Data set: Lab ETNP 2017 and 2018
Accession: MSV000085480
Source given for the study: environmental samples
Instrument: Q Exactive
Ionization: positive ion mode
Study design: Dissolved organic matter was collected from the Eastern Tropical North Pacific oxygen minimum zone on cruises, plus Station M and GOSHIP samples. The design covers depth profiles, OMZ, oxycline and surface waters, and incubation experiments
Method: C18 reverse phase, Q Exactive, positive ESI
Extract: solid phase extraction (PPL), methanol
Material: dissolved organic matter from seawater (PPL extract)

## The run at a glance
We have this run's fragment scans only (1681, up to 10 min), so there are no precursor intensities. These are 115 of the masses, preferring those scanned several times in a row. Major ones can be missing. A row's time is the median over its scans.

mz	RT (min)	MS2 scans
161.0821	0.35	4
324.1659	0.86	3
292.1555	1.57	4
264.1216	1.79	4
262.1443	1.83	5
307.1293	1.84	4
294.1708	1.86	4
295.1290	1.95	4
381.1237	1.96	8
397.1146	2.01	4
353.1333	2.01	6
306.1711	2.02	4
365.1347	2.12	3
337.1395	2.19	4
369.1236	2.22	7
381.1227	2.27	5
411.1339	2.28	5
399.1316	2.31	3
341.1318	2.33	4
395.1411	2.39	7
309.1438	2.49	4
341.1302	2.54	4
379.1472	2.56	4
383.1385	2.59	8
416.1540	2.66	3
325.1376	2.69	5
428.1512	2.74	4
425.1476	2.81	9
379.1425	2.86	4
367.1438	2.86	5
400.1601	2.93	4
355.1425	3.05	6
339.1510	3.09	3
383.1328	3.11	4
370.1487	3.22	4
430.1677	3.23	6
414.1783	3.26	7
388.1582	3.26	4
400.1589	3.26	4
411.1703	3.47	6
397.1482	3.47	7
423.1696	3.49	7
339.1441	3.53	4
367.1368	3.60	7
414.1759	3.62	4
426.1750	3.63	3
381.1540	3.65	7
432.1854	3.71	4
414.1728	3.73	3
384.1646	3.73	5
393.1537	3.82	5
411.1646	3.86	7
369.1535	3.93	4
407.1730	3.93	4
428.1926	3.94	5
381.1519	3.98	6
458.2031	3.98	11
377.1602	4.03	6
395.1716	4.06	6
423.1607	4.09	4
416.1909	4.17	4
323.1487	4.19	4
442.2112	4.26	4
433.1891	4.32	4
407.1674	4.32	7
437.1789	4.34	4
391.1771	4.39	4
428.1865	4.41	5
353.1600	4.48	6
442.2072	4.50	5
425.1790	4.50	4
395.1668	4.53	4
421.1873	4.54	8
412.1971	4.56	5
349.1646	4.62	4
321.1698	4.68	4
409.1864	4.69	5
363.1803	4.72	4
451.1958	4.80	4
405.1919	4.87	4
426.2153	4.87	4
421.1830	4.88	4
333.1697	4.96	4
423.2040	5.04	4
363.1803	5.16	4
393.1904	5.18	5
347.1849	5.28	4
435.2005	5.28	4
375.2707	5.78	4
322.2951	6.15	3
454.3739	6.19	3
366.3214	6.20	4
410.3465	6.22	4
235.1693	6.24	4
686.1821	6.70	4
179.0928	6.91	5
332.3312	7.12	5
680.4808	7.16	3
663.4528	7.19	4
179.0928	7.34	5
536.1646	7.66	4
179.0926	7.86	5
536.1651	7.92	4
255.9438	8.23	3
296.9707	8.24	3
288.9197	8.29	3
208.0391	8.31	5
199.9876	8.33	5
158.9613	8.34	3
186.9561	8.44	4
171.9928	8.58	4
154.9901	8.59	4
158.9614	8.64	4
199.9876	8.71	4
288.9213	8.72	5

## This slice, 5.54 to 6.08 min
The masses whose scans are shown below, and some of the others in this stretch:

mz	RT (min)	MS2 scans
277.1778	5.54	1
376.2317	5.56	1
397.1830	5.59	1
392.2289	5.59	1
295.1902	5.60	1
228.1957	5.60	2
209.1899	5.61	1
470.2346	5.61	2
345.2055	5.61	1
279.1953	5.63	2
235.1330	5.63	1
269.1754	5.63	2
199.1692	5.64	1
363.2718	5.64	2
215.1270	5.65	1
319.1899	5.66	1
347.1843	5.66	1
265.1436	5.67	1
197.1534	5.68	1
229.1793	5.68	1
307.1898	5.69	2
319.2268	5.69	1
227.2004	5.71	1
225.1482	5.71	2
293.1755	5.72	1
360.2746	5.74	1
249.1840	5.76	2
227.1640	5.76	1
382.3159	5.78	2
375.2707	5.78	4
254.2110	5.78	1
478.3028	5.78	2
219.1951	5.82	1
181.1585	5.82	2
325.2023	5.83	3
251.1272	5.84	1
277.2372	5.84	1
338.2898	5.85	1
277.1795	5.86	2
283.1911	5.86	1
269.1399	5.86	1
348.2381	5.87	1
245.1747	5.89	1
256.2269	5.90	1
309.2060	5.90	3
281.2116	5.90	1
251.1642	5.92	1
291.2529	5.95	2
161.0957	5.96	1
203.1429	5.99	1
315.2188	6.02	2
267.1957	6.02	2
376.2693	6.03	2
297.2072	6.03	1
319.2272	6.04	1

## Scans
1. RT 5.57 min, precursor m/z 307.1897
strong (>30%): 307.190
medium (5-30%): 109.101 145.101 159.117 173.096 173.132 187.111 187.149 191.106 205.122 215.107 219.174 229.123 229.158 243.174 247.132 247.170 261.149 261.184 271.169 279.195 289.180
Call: Composition C18H27O4+; not identified further.
Fragment ions: 109.101 = C8H13+; 145.101 = C11H13+; 159.117 = C12H15+; 173.096 = C12H13O+; 173.132 = C13H17+; 187.111 = C13H15O+; 187.149 = C14H19+; 191.106 = C12H15O2+; 205.122 = C13H17O2+; 219.174 = C15H23O+ (C3H4O3 lost); 229.123 = C15H17O2+; 229.158 = C16H21O+ (C2H6O3 lost); 243.174 = C17H23O+ (CH2O2 + H2O lost); 247.170 = C16H23O2+ (C2H4O2 lost); 261.149 = C16H21O3+ (C2H6O lost); 261.184 = C17H25O2+ (CH2O2 lost); 271.169 = C18H23O2+ (2 H2O lost); 279.195 = C17H27O3+ (CO lost); 289.180 = C18H25O3+ (H2O lost); 307.190 = precursor

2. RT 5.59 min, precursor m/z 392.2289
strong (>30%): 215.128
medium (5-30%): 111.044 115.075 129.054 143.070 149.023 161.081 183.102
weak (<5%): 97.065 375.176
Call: C18H34NO8+; most likely C18H30O8 as [M+NH4]+. No structure assigned.
Chance of each structure for C18H30O8 [M+NH4]+: COC(=O)CCCCC(=O)OCCCCOC(=O)CCCCC(=O)OC, p=31%; something else, p=69%
Fragment ions: 111.044 = C6H7O2+; 115.075 = C6H11O2+; 129.054 = C6H9O3+; 143.070 = C7H11O3+; 149.023 = C8H5O3+; 161.081 = C7H13O4+; 183.102 = C10H15O3+; 215.128 = C11H19O4+

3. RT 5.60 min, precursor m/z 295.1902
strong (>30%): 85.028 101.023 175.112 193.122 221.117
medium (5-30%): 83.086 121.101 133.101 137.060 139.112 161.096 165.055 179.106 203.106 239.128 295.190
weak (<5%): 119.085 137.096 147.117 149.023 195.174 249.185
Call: C17H27O4+; most likely C17H26O4 as [M+H]+. No structure assigned.
Fragment ions: 83.086 = C6H11+; 85.028 = C4H5O2+; 101.023 = C4H5O3+; 119.085 = C9H11+; 121.101 = C9H13+; 133.101 = C10H13+; 137.060 = C8H9O2+; 139.112 = C9H15O+; 149.023 = C8H5O3+; 161.096 = C11H13O+; 165.055 = C9H9O3+; 175.112 = C12H15O+; 179.106 = C11H15O2+; 193.122 = C12H17O2+; 195.174 = C13H23O+; 221.117 = C13H17O3+ (C4H10O lost); 239.128 = C13H19O4+ (C4H8 lost); 249.185 = C16H25O2+ (CH2O2 lost); 295.190 = precursor

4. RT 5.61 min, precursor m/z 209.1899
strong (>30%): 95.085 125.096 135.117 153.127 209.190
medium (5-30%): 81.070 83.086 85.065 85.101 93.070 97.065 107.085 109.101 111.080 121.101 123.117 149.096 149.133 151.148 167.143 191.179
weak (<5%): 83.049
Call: Composition C14H25O+; not identified further.
Fragment ions: 81.070 = C6H9+; 83.049 = C5H7O+; 83.086 = C6H11+; 85.065 = C5H9O+; 85.101 = C6H13+; 93.070 = C7H9+; 95.085 = C7H11+; 97.065 = C6H9O+; 107.085 = C8H11+; 109.101 = C8H13+; 111.080 = C7H11O+ (C7H14 lost); 121.101 = C9H13+ (C5H12O lost); 123.117 = C9H15+ (C5H10O lost); 125.096 = C8H13O+ (C6H12 lost); 135.117 = C10H15+ (C4H10O lost); 149.133 = C11H17+ (C3H8O lost); 151.148 = C11H19+ (C3H6O lost); 153.127 = C10H17O+ (C4H8 lost); 167.143 = C11H19O+ (C3H6 lost); 191.179 = C14H23+ (H2O lost); 209.190 = precursor

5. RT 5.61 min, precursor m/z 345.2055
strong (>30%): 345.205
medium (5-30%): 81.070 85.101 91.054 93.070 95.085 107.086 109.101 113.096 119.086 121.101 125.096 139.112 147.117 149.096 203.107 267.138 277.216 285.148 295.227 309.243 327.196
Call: Composition C21H29O4+; not identified further.
Fragment ions: 81.070 = C6H9+; 85.101 = C6H13+; 91.054 = C7H7+; 93.070 = C7H9+; 95.085 = C7H11+; 107.086 = C8H11+; 109.101 = C8H13+; 113.096 = C7H13O+; 119.086 = C9H11+; 121.101 = C9H13+; 125.096 = C8H13O+; 139.112 = C9H15O+; 147.117 = C11H15+; 149.096 = C10H13O+; 203.107 = C13H15O2+; 267.138 = C18H19O2+; 285.148 = C18H21O3+ (C3H8O lost); 327.196 = C21H27O3+ (H2O lost); 345.205 = precursor

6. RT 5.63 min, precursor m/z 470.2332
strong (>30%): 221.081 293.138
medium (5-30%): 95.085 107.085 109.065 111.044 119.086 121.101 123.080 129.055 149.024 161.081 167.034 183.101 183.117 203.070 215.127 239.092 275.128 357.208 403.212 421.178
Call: Fragments with one fitting formula: 161.081 C7H13O4+, 129.055 C6H9O3+, 123.080 C8H11O+, 121.101 C9H13+, 119.086 C9H11+, 111.044 C6H7O2+, 109.065 C7H9O+, 107.085 C8H11+, 95.085 C7H11+. Formula: undetermined. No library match.

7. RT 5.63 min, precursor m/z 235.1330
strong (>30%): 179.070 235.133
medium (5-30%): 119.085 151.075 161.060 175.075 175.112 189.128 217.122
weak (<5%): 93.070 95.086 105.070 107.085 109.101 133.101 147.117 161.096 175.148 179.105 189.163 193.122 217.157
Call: Composition C14H19O3+; not identified further.
Fragment ions: 93.070 = C7H9+; 95.086 = C7H11+; 105.070 = C8H9+; 107.085 = C8H11+; 109.101 = C8H13+; 119.085 = C9H11+; 133.101 = C10H13+; 147.117 = C11H15+ (C3H4O3 lost); 151.075 = C9H11O2+ (C5H8O lost); 161.060 = C10H9O2+ (C4H10O lost); 161.096 = C11H13O+ (C3H6O2 lost); 175.075 = C11H11O2+ (C3H8O lost); 175.112 = C12H15O+ (C2H4O2 lost); 179.070 = C10H11O3+ (C4H8 lost); 189.128 = C13H17O+ (CH2O2 lost); 193.122 = C12H17O2+ (C2H2O lost); 217.122 = C14H17O2+ (H2O lost); 235.133 = precursor

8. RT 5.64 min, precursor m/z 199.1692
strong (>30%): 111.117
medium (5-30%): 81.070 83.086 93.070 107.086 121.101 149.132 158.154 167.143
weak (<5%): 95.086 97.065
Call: Composition C12H23O2+; not identified further.
Fragment ions: 81.070 = C6H9+; 83.086 = C6H11+; 93.070 = C7H9+; 107.086 = C8H11+; 111.117 = C8H15+ (C4H8O2 lost); 121.101 = C9H13+; 149.132 = C11H17+; 167.143 = C11H19O+ (CH4O lost)

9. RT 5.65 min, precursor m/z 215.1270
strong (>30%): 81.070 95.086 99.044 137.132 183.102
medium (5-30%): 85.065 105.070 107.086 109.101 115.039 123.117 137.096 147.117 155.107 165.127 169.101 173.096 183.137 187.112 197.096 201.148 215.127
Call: C11H19O4+; most likely C11H18O4 as [M+H]+. No structure assigned.
Fragment ions: 81.070 = C6H9+; 85.065 = C5H9O+; 95.086 = C7H11+; 99.044 = C5H7O2+; 105.070 = C8H9+; 107.086 = C8H11+; 109.101 = C8H13+; 115.039 = C5H7O3+; 123.117 = C9H15+ (C2H4O4 lost); 137.096 = C9H13O+ (C2H6O3 lost); 137.132 = C10H17+ (CH2O4 lost); 155.107 = C9H15O2+ (C2H4O2 lost); 183.102 = C10H15O3+ (CH4O lost); 215.127 = precursor

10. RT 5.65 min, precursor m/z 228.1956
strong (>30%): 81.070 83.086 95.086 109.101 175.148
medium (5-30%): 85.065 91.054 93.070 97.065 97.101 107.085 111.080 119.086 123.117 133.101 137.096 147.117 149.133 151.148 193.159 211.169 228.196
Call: Composition C13H26NO2+; not identified further.
Fragment ions: 81.070 = C6H9+; 83.086 = C6H11+; 85.065 = C5H9O+; 91.054 = C7H7+; 93.070 = C7H9+; 95.086 = C7H11+; 97.065 = C6H9O+; 97.101 = C7H13+; 107.085 = C8H11+; 109.101 = C8H13+; 111.080 = C7H11O+; 119.086 = C9H11+; 123.117 = C9H15+; 133.101 = C10H13+; 147.117 = C11H15+; 149.133 = C11H17+; 151.148 = C11H19+ (C2H7NO2 lost); 175.148 = C13H19+ (2 H2O + NH3 lost); 193.159 = C13H21O+ (H2O + NH3 lost); 211.169 = C13H23O2+ (NH3 lost); 228.196 = precursor

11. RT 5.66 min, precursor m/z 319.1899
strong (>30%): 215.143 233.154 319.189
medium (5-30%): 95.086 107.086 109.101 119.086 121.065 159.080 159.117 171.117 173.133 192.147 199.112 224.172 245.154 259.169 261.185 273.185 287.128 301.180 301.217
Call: Composition C19H27O4+; not identified further.
Fragment ions: 95.086 = C7H11+; 107.086 = C8H11+; 109.101 = C8H13+; 119.086 = C9H11+; 121.065 = C8H9O+; 159.080 = C11H11O+; 159.117 = C12H15+; 171.117 = C13H15+; 173.133 = C13H17+; 199.112 = C14H15O+; 215.143 = C15H19O+; 233.154 = C15H21O2+ (C4H6O2 lost); 245.154 = C16H21O2+ (C3H6O2 lost); 259.169 = C17H23O2+ (C2H4O2 lost); 261.185 = C17H25O2+ (C2H2O2 lost); 273.185 = C18H25O2+ (CH2O2 lost); 301.180 = C19H25O3+ (H2O lost); 319.189 = precursor

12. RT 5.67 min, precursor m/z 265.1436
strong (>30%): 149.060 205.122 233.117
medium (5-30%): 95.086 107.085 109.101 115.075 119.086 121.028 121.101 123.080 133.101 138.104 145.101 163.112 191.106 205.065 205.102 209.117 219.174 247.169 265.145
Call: Composition C15H21O4+; not identified further.
Fragment ions: 95.086 = C7H11+; 107.085 = C8H11+; 109.101 = C8H13+; 115.075 = C6H11O2+; 119.086 = C9H11+; 121.028 = C7H5O2+; 121.101 = C9H13+; 123.080 = C8H11O+; 133.101 = C10H13+; 145.101 = C11H13+; 149.060 = C9H9O2+; 163.112 = C11H15O+; 191.106 = C12H15O2+ (C3H6O2 lost); 205.122 = C13H17O2+ (C2H4O2 lost); 209.117 = C12H17O3+ (C3H4O lost); 233.117 = C14H17O3+ (CH4O lost); 265.145 = precursor

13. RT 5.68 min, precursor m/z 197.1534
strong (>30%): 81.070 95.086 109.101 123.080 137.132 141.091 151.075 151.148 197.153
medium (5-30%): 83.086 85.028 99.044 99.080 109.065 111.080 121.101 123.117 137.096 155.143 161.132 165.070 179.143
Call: Composition C12H21O2+; not identified further.
Fragment ions: 81.070 = C6H9+; 83.086 = C6H11+; 85.028 = C4H5O2+; 95.086 = C7H11+; 99.044 = C5H7O2+ (C7H14 lost); 99.080 = C6H11O+ (C6H10O lost); 109.065 = C7H9O+ (C5H12O lost); 109.101 = C8H13+ (C4H8O2 lost); 111.080 = C7H11O+ (C5H10O lost); 121.101 = C9H13+ (C3H8O2 lost); 123.080 = C8H11O+ (C4H10O lost); 123.117 = C9H15+ (C3H6O2 lost); 137.096 = C9H13O+ (C3H8O lost); 137.132 = C10H17+ (C2H4O2 lost); 141.091 = C8H13O2+ (C4H8 lost); 151.148 = C11H19+ (CH2O2 lost); 155.143 = C10H19O+ (C2H2O lost); 161.132 = C12H17+ (2 H2O lost); 179.143 = C12H19O+ (H2O lost); 197.153 = precursor

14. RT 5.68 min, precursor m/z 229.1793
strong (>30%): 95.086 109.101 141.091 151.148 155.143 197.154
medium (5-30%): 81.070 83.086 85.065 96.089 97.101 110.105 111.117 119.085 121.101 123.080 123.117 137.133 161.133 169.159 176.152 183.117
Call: C13H25O3+; most likely C13H24O3 as [M+H]+. No structure assigned.
Fragment ions: 81.070 = C6H9+; 83.086 = C6H11+; 85.065 = C5H9O+; 95.086 = C7H11+; 97.101 = C7H13+; 109.101 = C8H13+; 111.117 = C8H15+; 119.085 = C9H11+; 121.101 = C9H13+; 123.080 = C8H11O+; 123.117 = C9H15+; 137.133 = C10H17+ (C3H8O3 lost); 141.091 = C8H13O2+ (C5H12O lost); 151.148 = C11H19+ (C2H6O3 lost); 155.143 = C10H19O+ (C3H6O2 lost); 161.133 = C12H17+; 169.159 = C11H21O+ (C2H4O2 lost); 197.154 = C12H21O2+ (CH4O lost)

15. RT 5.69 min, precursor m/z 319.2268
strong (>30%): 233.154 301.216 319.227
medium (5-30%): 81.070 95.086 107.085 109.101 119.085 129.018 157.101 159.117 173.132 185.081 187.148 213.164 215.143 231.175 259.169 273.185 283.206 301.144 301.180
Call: Composition C20H31O3+; not identified further.
Fragment ions: 81.070 = C6H9+; 95.086 = C7H11+; 107.085 = C8H11+; 109.101 = C8H13+; 119.085 = C9H11+; 157.101 = C12H13+; 159.117 = C12H15+; 173.132 = C13H17+; 187.148 = C14H19+; 213.164 = C16H21+; 215.143 = C15H19O+; 231.175 = C16H23O+ (C4H8O2 lost); 233.154 = C15H21O2+ (C5H10O lost); 259.169 = C17H23O2+ (C3H8O lost); 273.185 = C18H25O2+ (C2H6O lost); 283.206 = C20H27O+ (2 H2O lost); 301.216 = C20H29O2+ (H2O lost); 319.227 = precursor

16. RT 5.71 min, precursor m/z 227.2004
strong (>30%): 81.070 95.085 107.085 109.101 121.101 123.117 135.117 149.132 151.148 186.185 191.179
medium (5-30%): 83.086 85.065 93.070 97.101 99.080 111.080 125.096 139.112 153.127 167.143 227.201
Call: Composition C14H27O2+; not identified further.
Fragment ions: 81.070 = C6H9+; 83.086 = C6H11+; 85.065 = C5H9O+; 93.070 = C7H9+; 95.085 = C7H11+; 97.101 = C7H13+; 99.080 = C6H11O+; 107.085 = C8H11+; 109.101 = C8H13+; 111.080 = C7H11O+; 121.101 = C9H13+; 123.117 = C9H15+; 125.096 = C8H13O+; 139.112 = C9H15O+ (C5H12O lost); 149.132 = C11H17+; 151.148 = C11H19+ (C3H8O2 lost); 153.127 = C10H17O+ (C4H10O lost); 167.143 = C11H19O+ (C3H8O lost); 191.179 = C14H23+ (2 H2O lost); 227.201 = precursor

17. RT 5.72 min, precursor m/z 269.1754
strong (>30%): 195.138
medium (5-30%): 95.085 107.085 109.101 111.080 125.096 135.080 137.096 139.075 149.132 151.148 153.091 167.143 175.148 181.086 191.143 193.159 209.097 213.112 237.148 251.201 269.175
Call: C15H25O4+; most likely C15H24O4 as [M+H]+. No structure assigned.
Fragment ions: 95.085 = C7H11+; 107.085 = C8H11+; 109.101 = C8H13+; 111.080 = C7H11O+; 125.096 = C8H13O+; 135.080 = C9H11O+; 137.096 = C9H13O+; 139.075 = C8H11O2+; 149.132 = C11H17+; 151.148 = C11H19+; 153.091 = C9H13O2+; 167.143 = C11H19O+; 175.148 = C13H19+ (C2H6O4 lost); 181.086 = C10H13O3+ (C5H12O lost); 191.143 = C13H19O+ (C2H6O3 lost); 193.159 = C13H21O+ (C2H4O3 lost); 195.138 = C12H19O2+ (C3H6O2 lost); 213.112 = C11H17O4+ (C4H8 lost); 237.148 = C14H21O3+ (CH4O lost); 269.175 = precursor

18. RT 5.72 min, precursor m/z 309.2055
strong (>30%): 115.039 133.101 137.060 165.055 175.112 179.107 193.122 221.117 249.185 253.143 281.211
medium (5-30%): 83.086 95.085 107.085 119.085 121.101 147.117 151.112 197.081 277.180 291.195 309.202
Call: Composition C18H29O4+; not identified further.
Fragment ions: 83.086 = C6H11+; 95.085 = C7H11+; 107.085 = C8H11+; 115.039 = C5H7O3+; 119.085 = C9H11+; 121.101 = C9H13+; 133.101 = C10H13+; 137.060 = C8H9O2+; 147.117 = C11H15+; 151.112 = C10H15O+; 165.055 = C9H9O3+; 175.112 = C12H15O+; 179.107 = C11H15O2+; 193.122 = C12H17O2+; 197.081 = C10H13O4+; 221.117 = C13H17O3+ (C5H12O lost); 249.185 = C16H25O2+ (C2H4O2 lost); 253.143 = C14H21O4+ (C4H8 lost); 277.180 = C17H25O3+ (CH4O lost); 281.211 = C17H29O3+ (CO lost); 291.195 = C18H27O3+ (H2O lost)

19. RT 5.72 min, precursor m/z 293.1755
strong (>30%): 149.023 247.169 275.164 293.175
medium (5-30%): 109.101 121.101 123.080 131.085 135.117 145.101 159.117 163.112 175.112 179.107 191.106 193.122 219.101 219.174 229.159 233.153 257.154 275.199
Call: Composition C17H25O4+; not identified further.
Fragment ions: 109.101 = C8H13+; 121.101 = C9H13+; 123.080 = C8H11O+; 131.085 = C10H11+; 135.117 = C10H15+; 145.101 = C11H13+; 149.023 = C8H5O3+; 159.117 = C12H15+; 163.112 = C11H15O+; 175.112 = C12H15O+; 179.107 = C11H15O2+; 191.106 = C12H15O2+; 193.122 = C12H17O2+; 219.101 = C13H15O3+ (C4H10O lost); 219.174 = C15H23O+ (C2H2O3 lost); 229.159 = C16H21O+ (CH2O2 + H2O lost); 233.153 = C15H21O2+ (C2H4O2 lost); 247.169 = C16H23O2+ (CH2O2 lost); 257.154 = C17H21O2+ (2 H2O lost); 275.164 = C17H23O3+ (H2O lost); 293.175 = precursor

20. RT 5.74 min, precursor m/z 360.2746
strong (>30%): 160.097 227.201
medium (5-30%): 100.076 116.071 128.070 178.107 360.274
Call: Composition C19H38NO5+; not identified further.
Fragment ions: 100.076 = C5H10NO+; 116.071 = C5H10NO2+; 128.070 = C6H10NO2+; 160.097 = C7H14NO3+; 178.107 = C7H16NO4+; 227.201 = C14H27O2+; 360.274 = precursor

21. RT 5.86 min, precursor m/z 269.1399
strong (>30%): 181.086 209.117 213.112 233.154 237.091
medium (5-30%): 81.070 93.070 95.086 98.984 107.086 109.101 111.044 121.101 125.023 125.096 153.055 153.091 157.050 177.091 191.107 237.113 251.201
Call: Precursor loses CH4O to 237.113. Fragments with one fitting formula: 157.050 C7H9O4+, 153.055 C8H9O3+, 125.096 C8H13O+, 125.023 C6H5O3+, 121.101 C9H13+, 111.044 C6H7O2+, 109.101 C8H13+, 107.086 C8H11+, 95.086 C7H11+, 93.070 C7H9+, 81.070 C6H9+. Formula: undetermined. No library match.

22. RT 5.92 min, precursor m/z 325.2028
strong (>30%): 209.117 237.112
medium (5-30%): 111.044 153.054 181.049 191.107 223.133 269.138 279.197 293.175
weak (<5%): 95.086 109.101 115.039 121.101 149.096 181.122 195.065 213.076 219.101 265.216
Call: Fragments with one fitting formula: 111.044 C6H7O2+. Formula: undetermined. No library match.

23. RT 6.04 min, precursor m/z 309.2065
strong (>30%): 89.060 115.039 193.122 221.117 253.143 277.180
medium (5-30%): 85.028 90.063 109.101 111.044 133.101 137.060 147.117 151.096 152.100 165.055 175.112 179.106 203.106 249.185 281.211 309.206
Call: C18H29O4+; most likely C18H28O4 as [M+H]+. No structure assigned.
Fragment ions: 85.028 = C4H5O2+; 109.101 = C8H13+; 111.044 = C6H7O2+; 115.039 = C5H7O3+; 133.101 = C10H13+; 137.060 = C8H9O2+; 147.117 = C11H15+; 151.096 = C6H15O4+; 165.055 = C9H9O3+; 175.112 = C12H15O+; 179.106 = C11H15O2+; 193.122 = C12H17O2+; 221.117 = C13H17O3+ (C5H12O lost); 249.185 = C16H25O2+ (C2H4O2 lost); 253.143 = C14H21O4+ (C4H8 lost); 277.180 = C17H25O3+ (CH4O lost); 281.211 = C17H29O3+ (CO lost); 309.206 = precursor

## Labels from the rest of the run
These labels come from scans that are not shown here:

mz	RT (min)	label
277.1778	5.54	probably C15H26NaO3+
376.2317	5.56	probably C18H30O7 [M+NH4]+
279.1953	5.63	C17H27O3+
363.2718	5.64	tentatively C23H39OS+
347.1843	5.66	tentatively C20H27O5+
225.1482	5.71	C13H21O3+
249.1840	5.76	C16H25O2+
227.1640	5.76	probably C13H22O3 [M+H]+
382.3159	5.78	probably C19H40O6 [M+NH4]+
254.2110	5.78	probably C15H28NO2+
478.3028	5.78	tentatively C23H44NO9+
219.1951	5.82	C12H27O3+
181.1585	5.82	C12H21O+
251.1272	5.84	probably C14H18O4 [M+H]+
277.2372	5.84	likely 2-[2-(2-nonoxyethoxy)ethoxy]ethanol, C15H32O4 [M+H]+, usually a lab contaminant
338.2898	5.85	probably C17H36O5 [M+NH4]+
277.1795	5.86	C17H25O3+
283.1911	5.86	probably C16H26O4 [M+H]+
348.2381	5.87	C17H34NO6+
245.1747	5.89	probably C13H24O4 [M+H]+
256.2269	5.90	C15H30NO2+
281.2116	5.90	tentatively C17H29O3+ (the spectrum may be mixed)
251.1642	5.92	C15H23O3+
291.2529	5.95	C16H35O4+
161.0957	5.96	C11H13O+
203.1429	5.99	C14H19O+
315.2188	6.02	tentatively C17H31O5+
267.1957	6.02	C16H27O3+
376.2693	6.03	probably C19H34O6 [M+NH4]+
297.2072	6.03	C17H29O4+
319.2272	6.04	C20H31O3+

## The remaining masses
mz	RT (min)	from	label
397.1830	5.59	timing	probably [M+Na]+ of the molecule that gives 392.2289 (C18H30O8)
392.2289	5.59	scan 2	probably C18H30O8 [M+NH4]+
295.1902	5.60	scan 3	probably C17H26O4 [M+H]+
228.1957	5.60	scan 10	C13H26NO2+
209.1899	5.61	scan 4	C14H25O+
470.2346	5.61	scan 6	unlabelled
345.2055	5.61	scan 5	C21H29O4+
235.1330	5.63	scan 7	C14H19O3+
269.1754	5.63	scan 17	probably C15H24O4 [M+H]+
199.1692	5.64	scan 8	C12H23O2+
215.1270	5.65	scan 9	probably C11H18O4 [M+H]+
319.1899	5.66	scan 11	C19H27O4+
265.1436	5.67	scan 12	C15H21O4+
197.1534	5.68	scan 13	C12H21O2+
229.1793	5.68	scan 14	probably C13H24O3 [M+H]+
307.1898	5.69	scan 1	C18H27O4+
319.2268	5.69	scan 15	C20H31O3+
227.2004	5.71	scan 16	C14H27O2+
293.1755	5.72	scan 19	C17H25O4+
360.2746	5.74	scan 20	C19H38NO5+
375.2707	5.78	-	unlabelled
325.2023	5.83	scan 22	unlabelled
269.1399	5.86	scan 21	unlabelled
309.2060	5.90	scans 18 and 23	probably C18H28O4 [M+H]+

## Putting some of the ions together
- At 5.59 min, 2 masses probably come from one molecule, C18H30O8: 392.2289 [M+NH4]+ and 397.1830 [M+Na]+.